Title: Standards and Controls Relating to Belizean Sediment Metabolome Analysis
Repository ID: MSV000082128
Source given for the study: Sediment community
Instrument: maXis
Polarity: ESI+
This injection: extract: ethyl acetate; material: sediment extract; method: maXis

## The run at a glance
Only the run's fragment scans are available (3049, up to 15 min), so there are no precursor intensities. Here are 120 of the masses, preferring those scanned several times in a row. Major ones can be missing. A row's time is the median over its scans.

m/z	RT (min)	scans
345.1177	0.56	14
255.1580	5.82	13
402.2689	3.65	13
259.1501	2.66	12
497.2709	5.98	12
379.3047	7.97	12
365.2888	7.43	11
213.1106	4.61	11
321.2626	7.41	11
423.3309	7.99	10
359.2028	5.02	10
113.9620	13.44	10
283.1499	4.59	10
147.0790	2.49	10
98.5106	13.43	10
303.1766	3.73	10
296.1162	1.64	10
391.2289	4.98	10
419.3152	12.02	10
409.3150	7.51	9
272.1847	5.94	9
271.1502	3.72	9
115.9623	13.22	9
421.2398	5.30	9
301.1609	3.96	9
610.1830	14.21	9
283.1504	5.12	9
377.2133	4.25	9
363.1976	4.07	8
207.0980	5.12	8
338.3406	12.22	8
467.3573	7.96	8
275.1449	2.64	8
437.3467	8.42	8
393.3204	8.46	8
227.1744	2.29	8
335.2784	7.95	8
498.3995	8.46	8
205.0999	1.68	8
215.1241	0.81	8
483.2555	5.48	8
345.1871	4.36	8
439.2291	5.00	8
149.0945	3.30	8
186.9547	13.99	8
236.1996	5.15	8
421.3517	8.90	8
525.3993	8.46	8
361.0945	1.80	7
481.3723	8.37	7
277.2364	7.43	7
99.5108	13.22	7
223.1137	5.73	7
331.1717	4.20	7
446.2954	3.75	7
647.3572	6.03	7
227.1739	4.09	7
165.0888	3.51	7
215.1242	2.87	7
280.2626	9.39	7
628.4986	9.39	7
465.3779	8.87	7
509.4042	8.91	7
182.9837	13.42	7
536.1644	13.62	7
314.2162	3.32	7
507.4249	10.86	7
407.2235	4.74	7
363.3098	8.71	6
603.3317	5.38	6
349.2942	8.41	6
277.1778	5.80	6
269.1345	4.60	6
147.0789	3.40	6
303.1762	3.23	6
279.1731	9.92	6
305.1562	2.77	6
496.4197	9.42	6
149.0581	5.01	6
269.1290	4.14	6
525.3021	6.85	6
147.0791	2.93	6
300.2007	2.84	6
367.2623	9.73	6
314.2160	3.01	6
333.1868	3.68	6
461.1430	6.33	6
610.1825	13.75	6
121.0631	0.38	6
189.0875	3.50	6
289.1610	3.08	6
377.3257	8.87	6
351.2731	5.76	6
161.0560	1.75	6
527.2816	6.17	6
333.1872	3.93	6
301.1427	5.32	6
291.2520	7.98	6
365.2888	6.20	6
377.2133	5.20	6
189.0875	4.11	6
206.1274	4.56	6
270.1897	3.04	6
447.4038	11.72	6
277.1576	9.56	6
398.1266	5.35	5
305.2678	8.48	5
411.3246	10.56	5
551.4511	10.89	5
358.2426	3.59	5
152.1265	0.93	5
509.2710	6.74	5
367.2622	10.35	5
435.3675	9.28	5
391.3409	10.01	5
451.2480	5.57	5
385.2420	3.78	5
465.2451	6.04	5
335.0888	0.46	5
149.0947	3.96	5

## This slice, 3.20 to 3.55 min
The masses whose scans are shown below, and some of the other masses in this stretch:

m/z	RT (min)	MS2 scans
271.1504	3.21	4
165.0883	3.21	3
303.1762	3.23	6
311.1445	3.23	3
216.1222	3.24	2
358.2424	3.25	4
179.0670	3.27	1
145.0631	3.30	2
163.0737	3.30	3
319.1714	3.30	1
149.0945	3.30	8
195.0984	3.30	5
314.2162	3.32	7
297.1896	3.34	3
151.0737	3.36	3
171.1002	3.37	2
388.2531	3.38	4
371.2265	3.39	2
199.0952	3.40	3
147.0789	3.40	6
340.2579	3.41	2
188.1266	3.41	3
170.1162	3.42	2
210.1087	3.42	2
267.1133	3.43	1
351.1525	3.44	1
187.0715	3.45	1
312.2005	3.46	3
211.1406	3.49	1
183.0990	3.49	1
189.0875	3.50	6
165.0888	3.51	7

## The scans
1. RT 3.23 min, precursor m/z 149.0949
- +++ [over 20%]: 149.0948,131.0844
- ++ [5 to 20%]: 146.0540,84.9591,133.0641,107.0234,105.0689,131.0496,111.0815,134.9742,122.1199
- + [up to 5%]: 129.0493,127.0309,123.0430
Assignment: Losses from the precursor: H2O to 131.0844. Fragments with one fitting formula: 131.0844 C10H11+, 105.0689 C8H9+. No confident formula. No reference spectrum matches.

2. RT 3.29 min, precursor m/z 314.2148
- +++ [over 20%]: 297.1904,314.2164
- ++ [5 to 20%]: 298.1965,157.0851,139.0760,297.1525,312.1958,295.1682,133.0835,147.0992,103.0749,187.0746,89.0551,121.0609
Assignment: Fragments with one fitting formula: 103.0749 C5H11O2+. No confident formula. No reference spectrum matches.

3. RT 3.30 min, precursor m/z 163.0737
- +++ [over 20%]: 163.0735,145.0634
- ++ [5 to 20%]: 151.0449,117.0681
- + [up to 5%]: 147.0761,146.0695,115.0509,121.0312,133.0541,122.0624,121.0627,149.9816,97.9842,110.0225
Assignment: Losses from the precursor: H2O to 145.0634, CH2O2 to 117.0681. No confident formula. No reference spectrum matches.

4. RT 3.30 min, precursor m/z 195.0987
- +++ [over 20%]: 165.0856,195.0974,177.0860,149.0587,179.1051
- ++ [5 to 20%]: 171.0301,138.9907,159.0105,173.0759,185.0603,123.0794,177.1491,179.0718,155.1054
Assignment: Tentative composition C7H11N6O+. May be an in-source fragment.

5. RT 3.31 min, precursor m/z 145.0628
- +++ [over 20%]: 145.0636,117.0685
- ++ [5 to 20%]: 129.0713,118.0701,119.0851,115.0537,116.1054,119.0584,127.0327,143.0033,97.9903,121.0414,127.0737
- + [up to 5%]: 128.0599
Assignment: Losses from the precursor: CO to 117.0685. Fragments with one fitting formula: 117.0685 C9H9+, 115.0537 C9H7+. No confident formula. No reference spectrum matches.

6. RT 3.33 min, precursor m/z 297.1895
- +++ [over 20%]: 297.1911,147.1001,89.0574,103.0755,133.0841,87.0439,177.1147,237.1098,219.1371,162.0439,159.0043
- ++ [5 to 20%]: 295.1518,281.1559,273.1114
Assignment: Fragments with one fitting formula: 87.0439 C4H7O2+. No confident formula. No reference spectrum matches.

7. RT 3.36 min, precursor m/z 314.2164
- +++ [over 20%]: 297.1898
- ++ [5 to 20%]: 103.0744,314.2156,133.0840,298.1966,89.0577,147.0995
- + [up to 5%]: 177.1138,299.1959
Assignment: Tentative composition C13H32NO7+. Another ion of the same compound would help confirm this. (p = 0.78).
Annotated peaks: 314.2156: precursor | 297.1898: C13H29O7+ | 103.0744: C5H11O2+

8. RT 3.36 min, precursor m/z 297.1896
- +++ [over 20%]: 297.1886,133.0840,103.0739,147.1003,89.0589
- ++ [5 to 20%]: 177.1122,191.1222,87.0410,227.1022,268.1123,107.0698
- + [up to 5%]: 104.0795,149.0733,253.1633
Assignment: Tentative composition C13H29O7+. A better scan would help confirm this. (p = 0.80).
Structure candidates for C13H28O7 [M+H]+, most likely first: hexaethylene glycol monomethyl ether, COCCOCCOCCOCCOCCOCCO 0.32 | CC(O)COCCOCCOCCOCCOCCO 0.03 | none of these 0.65
Annotated peaks: 297.1886: precursor | 253.1633: C11H25O6+ | 147.1003: C7H15O3+ | 107.0698: C4H11O3+ | 103.0739: C5H11O2+ | 89.0589: C4H9O2+

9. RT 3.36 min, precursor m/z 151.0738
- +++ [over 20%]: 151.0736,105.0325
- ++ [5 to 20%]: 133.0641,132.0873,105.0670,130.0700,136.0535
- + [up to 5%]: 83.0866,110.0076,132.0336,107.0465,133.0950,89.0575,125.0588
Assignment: Losses from the precursor: CH2O2 to 105.0670, C2H6O to 105.0325. Fragments with one fitting formula: 125.0588 C7H9O2+. No confident formula. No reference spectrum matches.

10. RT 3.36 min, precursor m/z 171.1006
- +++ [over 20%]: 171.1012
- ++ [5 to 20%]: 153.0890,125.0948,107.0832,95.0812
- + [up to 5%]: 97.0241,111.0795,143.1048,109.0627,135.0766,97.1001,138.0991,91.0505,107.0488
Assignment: Tentative composition C9H15O3+.

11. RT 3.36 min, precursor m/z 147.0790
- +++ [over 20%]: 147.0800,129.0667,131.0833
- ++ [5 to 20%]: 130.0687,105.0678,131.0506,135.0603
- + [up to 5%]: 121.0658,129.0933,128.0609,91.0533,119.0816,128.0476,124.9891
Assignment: Losses from the precursor: H2O to 129.0667, C2H2O to 105.0678. Fragments with one fitting formula: 91.0533 C7H7+. No confident formula. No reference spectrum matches.

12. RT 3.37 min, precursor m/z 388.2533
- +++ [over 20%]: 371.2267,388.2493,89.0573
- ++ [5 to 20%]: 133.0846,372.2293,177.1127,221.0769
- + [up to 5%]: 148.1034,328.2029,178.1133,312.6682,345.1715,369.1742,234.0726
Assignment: The ion is C16H38NO9+. A better scan would help confirm this.

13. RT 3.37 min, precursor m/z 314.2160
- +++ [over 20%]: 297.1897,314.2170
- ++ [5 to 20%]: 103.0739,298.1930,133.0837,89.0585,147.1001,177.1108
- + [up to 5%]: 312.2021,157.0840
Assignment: Tentative composition C13H32NO7+. Another ion of the same compound would help confirm this. (p = 0.57).
Annotated peaks: 314.2170: precursor | 297.1897: C13H29O7+ | 147.1001: C7H15O3+ | 103.0739: C5H11O2+ | 89.0585: C4H9O2+

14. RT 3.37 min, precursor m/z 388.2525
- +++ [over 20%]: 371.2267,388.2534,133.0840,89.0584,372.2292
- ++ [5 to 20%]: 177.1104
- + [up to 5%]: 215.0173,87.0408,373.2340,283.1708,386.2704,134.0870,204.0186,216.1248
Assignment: Tentative composition C16H38NO9+. Another ion of the same compound would help confirm this.

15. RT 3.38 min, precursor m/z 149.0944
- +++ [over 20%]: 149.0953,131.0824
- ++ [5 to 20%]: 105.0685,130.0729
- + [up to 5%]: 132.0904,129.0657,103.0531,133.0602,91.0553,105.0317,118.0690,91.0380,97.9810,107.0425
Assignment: Losses from the precursor: H2O to 131.0824, C2H6O to 103.0531. Fragments with one fitting formula: 105.0685 C8H9+, 103.0531 C8H7+. No confident formula. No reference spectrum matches.

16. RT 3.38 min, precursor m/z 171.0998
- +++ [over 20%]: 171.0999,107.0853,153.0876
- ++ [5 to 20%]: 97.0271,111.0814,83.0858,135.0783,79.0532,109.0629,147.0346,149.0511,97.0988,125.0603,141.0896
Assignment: Losses from the precursor: H2O to 153.0876, CH2O to 141.0896, 2 H2O to 135.0783, C2H2O3 to 97.0988. Fragments with one fitting formula: 107.0853 C8H11+, 79.0532 C6H7+. No confident formula. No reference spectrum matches.

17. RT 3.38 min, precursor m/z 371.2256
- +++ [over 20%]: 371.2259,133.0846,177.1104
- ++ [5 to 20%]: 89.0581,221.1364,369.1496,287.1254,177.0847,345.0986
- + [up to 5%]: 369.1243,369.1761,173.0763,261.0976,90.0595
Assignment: Tentative composition C16H35O9+. (p = 0.81).
Annotated peaks: 371.2259: precursor | 221.1364: C10H21O5+ | 177.1104: C8H17O4+ | 133.0846: C6H13O3+ | 89.0581: C4H9O2+

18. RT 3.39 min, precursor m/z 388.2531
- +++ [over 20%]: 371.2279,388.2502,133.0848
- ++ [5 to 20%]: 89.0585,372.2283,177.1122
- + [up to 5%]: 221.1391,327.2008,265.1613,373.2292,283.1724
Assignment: Tentative composition C16H38NO9+. Another ion of the same compound would help confirm this.

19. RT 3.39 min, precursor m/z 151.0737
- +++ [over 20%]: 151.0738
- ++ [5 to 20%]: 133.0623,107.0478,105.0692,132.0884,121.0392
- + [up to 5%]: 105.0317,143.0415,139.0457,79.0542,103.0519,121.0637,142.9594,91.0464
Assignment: Losses from the precursor: H2O to 133.0623, CH2O to 121.0637, C2H6O to 105.0317. Fragments with one fitting formula: 121.0637 C8H9O+, 105.0692 C8H9+, 79.0542 C6H7+. No confident formula. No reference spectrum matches.

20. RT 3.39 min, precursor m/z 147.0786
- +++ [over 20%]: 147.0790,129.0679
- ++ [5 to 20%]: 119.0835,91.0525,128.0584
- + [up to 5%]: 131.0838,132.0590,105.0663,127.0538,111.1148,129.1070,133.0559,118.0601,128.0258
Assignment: Losses from the precursor: H2O to 129.0679, CO to 119.0835. No confident formula. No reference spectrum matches.

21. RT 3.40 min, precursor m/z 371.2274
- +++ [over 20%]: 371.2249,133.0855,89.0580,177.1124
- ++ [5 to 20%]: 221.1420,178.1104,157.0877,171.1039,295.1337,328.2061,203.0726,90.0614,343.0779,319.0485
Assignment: Tentative composition C16H35O9+.

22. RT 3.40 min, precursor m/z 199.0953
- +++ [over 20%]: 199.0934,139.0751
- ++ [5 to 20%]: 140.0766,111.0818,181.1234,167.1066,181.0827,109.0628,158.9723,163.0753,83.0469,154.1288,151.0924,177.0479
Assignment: Fragments with one fitting formula: 139.0751 C8H11O2+. Formula candidates: C10H15O4+, score 0.17. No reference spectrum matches.

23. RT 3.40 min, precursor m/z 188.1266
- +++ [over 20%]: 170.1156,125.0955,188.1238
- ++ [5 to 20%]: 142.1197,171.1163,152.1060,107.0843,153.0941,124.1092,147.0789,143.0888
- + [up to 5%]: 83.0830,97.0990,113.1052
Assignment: Losses from the precursor: H2O to 170.1156, 2 H2O to 152.1060, CH2O2 to 142.1197. Fragments with one fitting formula: 125.0955 C8H13O+. No confident formula. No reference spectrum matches.

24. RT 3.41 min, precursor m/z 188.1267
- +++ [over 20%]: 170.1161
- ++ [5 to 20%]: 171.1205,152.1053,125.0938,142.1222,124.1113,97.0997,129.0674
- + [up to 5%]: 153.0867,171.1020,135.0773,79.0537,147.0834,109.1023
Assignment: Ion C9H18NO3+, likely [M+H]+ of C9H17NO3; structure open. A better scan would help confirm this. (p = 0.90).
Structure candidates for C9H17NO3 [M+H]+, most likely first: 9-amino-9-oxononanoic acid, NC(=O)CCCCCCCC(=O)O 0.47 | 8-amino-7-oxononanoic acid, CC(N)C(=O)CCCCCC(=O)O 0.06 | 8-amino-2-methyl-8-oxooctanoic acid, CC(CCCCCC(N)=O)C(=O)O 0.04 | none of these 0.43
Annotated peaks: 170.1161: C9H16NO2+ | 152.1053: C9H14NO+ | 142.1222: C8H16NO+ | 124.1113: C8H14N+ | 97.0997: C7H13+

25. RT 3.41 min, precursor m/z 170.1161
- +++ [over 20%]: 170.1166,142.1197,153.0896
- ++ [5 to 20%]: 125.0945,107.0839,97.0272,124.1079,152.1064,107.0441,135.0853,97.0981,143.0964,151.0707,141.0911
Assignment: Losses from the precursor: NH3 to 153.0896, CO to 142.1197, CH3NO to 125.0945. Fragments with one fitting formula: 152.1064 C9H14NO+. No confident formula. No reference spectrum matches.

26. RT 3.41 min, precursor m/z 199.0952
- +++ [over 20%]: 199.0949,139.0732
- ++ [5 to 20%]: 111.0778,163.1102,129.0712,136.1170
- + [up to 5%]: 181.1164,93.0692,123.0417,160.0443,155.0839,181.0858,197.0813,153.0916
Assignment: Tentative composition C10H15O4+. A better scan would help confirm this.

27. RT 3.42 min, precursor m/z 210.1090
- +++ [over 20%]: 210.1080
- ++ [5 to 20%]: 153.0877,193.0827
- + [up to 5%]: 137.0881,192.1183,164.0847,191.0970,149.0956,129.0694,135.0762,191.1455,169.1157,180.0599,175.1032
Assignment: Elutes with scan 24, and the two masses fit one molecule, C9H17NO3, as [M+H]+ there and [M+Na]+ here. That would make the ion C9H17NNaO3+.

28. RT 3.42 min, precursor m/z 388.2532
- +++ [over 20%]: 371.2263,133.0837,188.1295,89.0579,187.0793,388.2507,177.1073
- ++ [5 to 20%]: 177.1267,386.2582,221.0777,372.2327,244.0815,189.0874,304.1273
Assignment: The ion is C16H38NO9+. A better scan would help confirm this. Some main peaks are unassigned, so the spectrum may be mixed.

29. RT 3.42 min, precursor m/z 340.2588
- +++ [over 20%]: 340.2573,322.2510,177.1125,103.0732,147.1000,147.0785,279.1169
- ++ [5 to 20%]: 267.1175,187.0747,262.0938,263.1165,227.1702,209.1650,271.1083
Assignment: The ion is C18H34N3O3+. A better scan would help confirm this.

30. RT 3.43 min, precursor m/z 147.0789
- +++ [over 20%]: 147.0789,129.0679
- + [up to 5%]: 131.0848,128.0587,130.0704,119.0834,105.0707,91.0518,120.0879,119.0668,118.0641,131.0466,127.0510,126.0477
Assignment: Losses from the precursor: H2O to 129.0679. Fragments with one fitting formula: 131.0848 C10H11+. No confident formula. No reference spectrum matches.

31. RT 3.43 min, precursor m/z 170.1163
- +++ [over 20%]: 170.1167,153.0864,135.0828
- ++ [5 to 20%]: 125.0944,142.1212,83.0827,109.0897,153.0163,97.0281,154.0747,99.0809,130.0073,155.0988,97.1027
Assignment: The ion is C9H16NO2+. Another ion of the same compound would help confirm this.

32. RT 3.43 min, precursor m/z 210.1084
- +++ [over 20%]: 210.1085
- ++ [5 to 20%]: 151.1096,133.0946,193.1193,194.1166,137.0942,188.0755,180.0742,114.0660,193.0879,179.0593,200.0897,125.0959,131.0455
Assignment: Appears at about the same time as scan 24, and together they fit one molecule, C9H17NO3, as [M+H]+ there and [M+Na]+ here. From this scan alone: Fragments with one fitting formula: 125.0959 C8H13O+. No confident formula. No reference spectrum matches.

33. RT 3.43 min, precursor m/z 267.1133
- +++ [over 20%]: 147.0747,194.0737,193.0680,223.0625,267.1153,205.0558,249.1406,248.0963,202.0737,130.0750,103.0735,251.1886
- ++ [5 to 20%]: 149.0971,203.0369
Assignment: No confident formula. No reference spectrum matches.

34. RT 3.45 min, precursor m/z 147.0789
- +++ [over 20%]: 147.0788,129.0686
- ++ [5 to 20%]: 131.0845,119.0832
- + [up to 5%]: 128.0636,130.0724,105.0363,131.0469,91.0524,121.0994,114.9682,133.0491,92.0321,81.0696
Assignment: Losses from the precursor: H2O to 129.0686, CO to 119.0832. Fragments with one fitting formula: 131.0845 C10H11+, 129.0686 C10H9+. No confident formula. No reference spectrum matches.

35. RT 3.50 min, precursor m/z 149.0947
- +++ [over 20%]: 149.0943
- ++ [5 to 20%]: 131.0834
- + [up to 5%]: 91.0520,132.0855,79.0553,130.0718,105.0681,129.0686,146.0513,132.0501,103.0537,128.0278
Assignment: Losses from the precursor: H2O to 131.0834. No confident formula. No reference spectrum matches.

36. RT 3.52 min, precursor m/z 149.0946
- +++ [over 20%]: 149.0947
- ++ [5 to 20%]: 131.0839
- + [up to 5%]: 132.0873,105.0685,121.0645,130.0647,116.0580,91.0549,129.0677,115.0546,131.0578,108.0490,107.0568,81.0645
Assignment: Ion C10H13O+, likely [M+H]+ of C10H12O; structure open. (p = 0.83).
Annotated peaks: 149.0947: precursor | 131.0839: C10H11+ | 121.0645: C8H9O+ | 105.0685: C8H9+

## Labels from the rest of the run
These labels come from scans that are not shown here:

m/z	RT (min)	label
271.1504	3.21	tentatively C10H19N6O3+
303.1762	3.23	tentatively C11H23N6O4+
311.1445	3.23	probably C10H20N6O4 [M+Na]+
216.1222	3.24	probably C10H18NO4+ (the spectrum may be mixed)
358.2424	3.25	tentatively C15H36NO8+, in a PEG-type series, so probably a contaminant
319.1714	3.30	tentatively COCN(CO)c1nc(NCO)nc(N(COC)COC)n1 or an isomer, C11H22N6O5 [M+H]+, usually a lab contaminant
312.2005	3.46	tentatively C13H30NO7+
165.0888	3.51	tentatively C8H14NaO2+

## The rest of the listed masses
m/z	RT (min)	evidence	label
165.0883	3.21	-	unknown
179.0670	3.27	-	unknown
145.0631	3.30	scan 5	unknown
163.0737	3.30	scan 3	unknown
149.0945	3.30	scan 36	probably C10H12O [M+H]+
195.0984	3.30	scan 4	tentatively C7H11N6O+
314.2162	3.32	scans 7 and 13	tentatively C13H32NO7+, in a PEG-type series, so probably a contaminant
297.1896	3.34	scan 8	tentatively C13H29O7+, in a PEG-type series, so probably a contaminant
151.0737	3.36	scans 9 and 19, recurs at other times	unknown (perhaps background, or a peak's tail)
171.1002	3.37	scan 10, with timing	probably [M+H-NH3]+ of the molecule that gives 188.1266 (C9H17NO3)
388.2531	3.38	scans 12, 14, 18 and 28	probably C16H38NO9+, in a PEG-type series, so probably a contaminant
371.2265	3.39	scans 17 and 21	tentatively C16H35O9+
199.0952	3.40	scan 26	tentatively C10H15O4+
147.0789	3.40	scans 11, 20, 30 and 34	unknown
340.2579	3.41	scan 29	probably C18H34N3O3+
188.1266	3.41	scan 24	probably C9H17NO3 [M+H]+
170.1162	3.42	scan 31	probably C9H16NO2+
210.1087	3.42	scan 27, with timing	probably [M+Na]+ of the molecule that gives 188.1266 (C9H17NO3)
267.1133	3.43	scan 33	unknown
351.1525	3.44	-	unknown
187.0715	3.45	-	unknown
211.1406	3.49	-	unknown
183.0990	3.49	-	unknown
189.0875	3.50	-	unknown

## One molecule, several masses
- At 3.41 min, 3 masses probably come from one molecule, C9H17NO3: 188.1266 [M+H]+, 210.1087 [M+Na]+ and 171.1002 [M+H-NH3]+.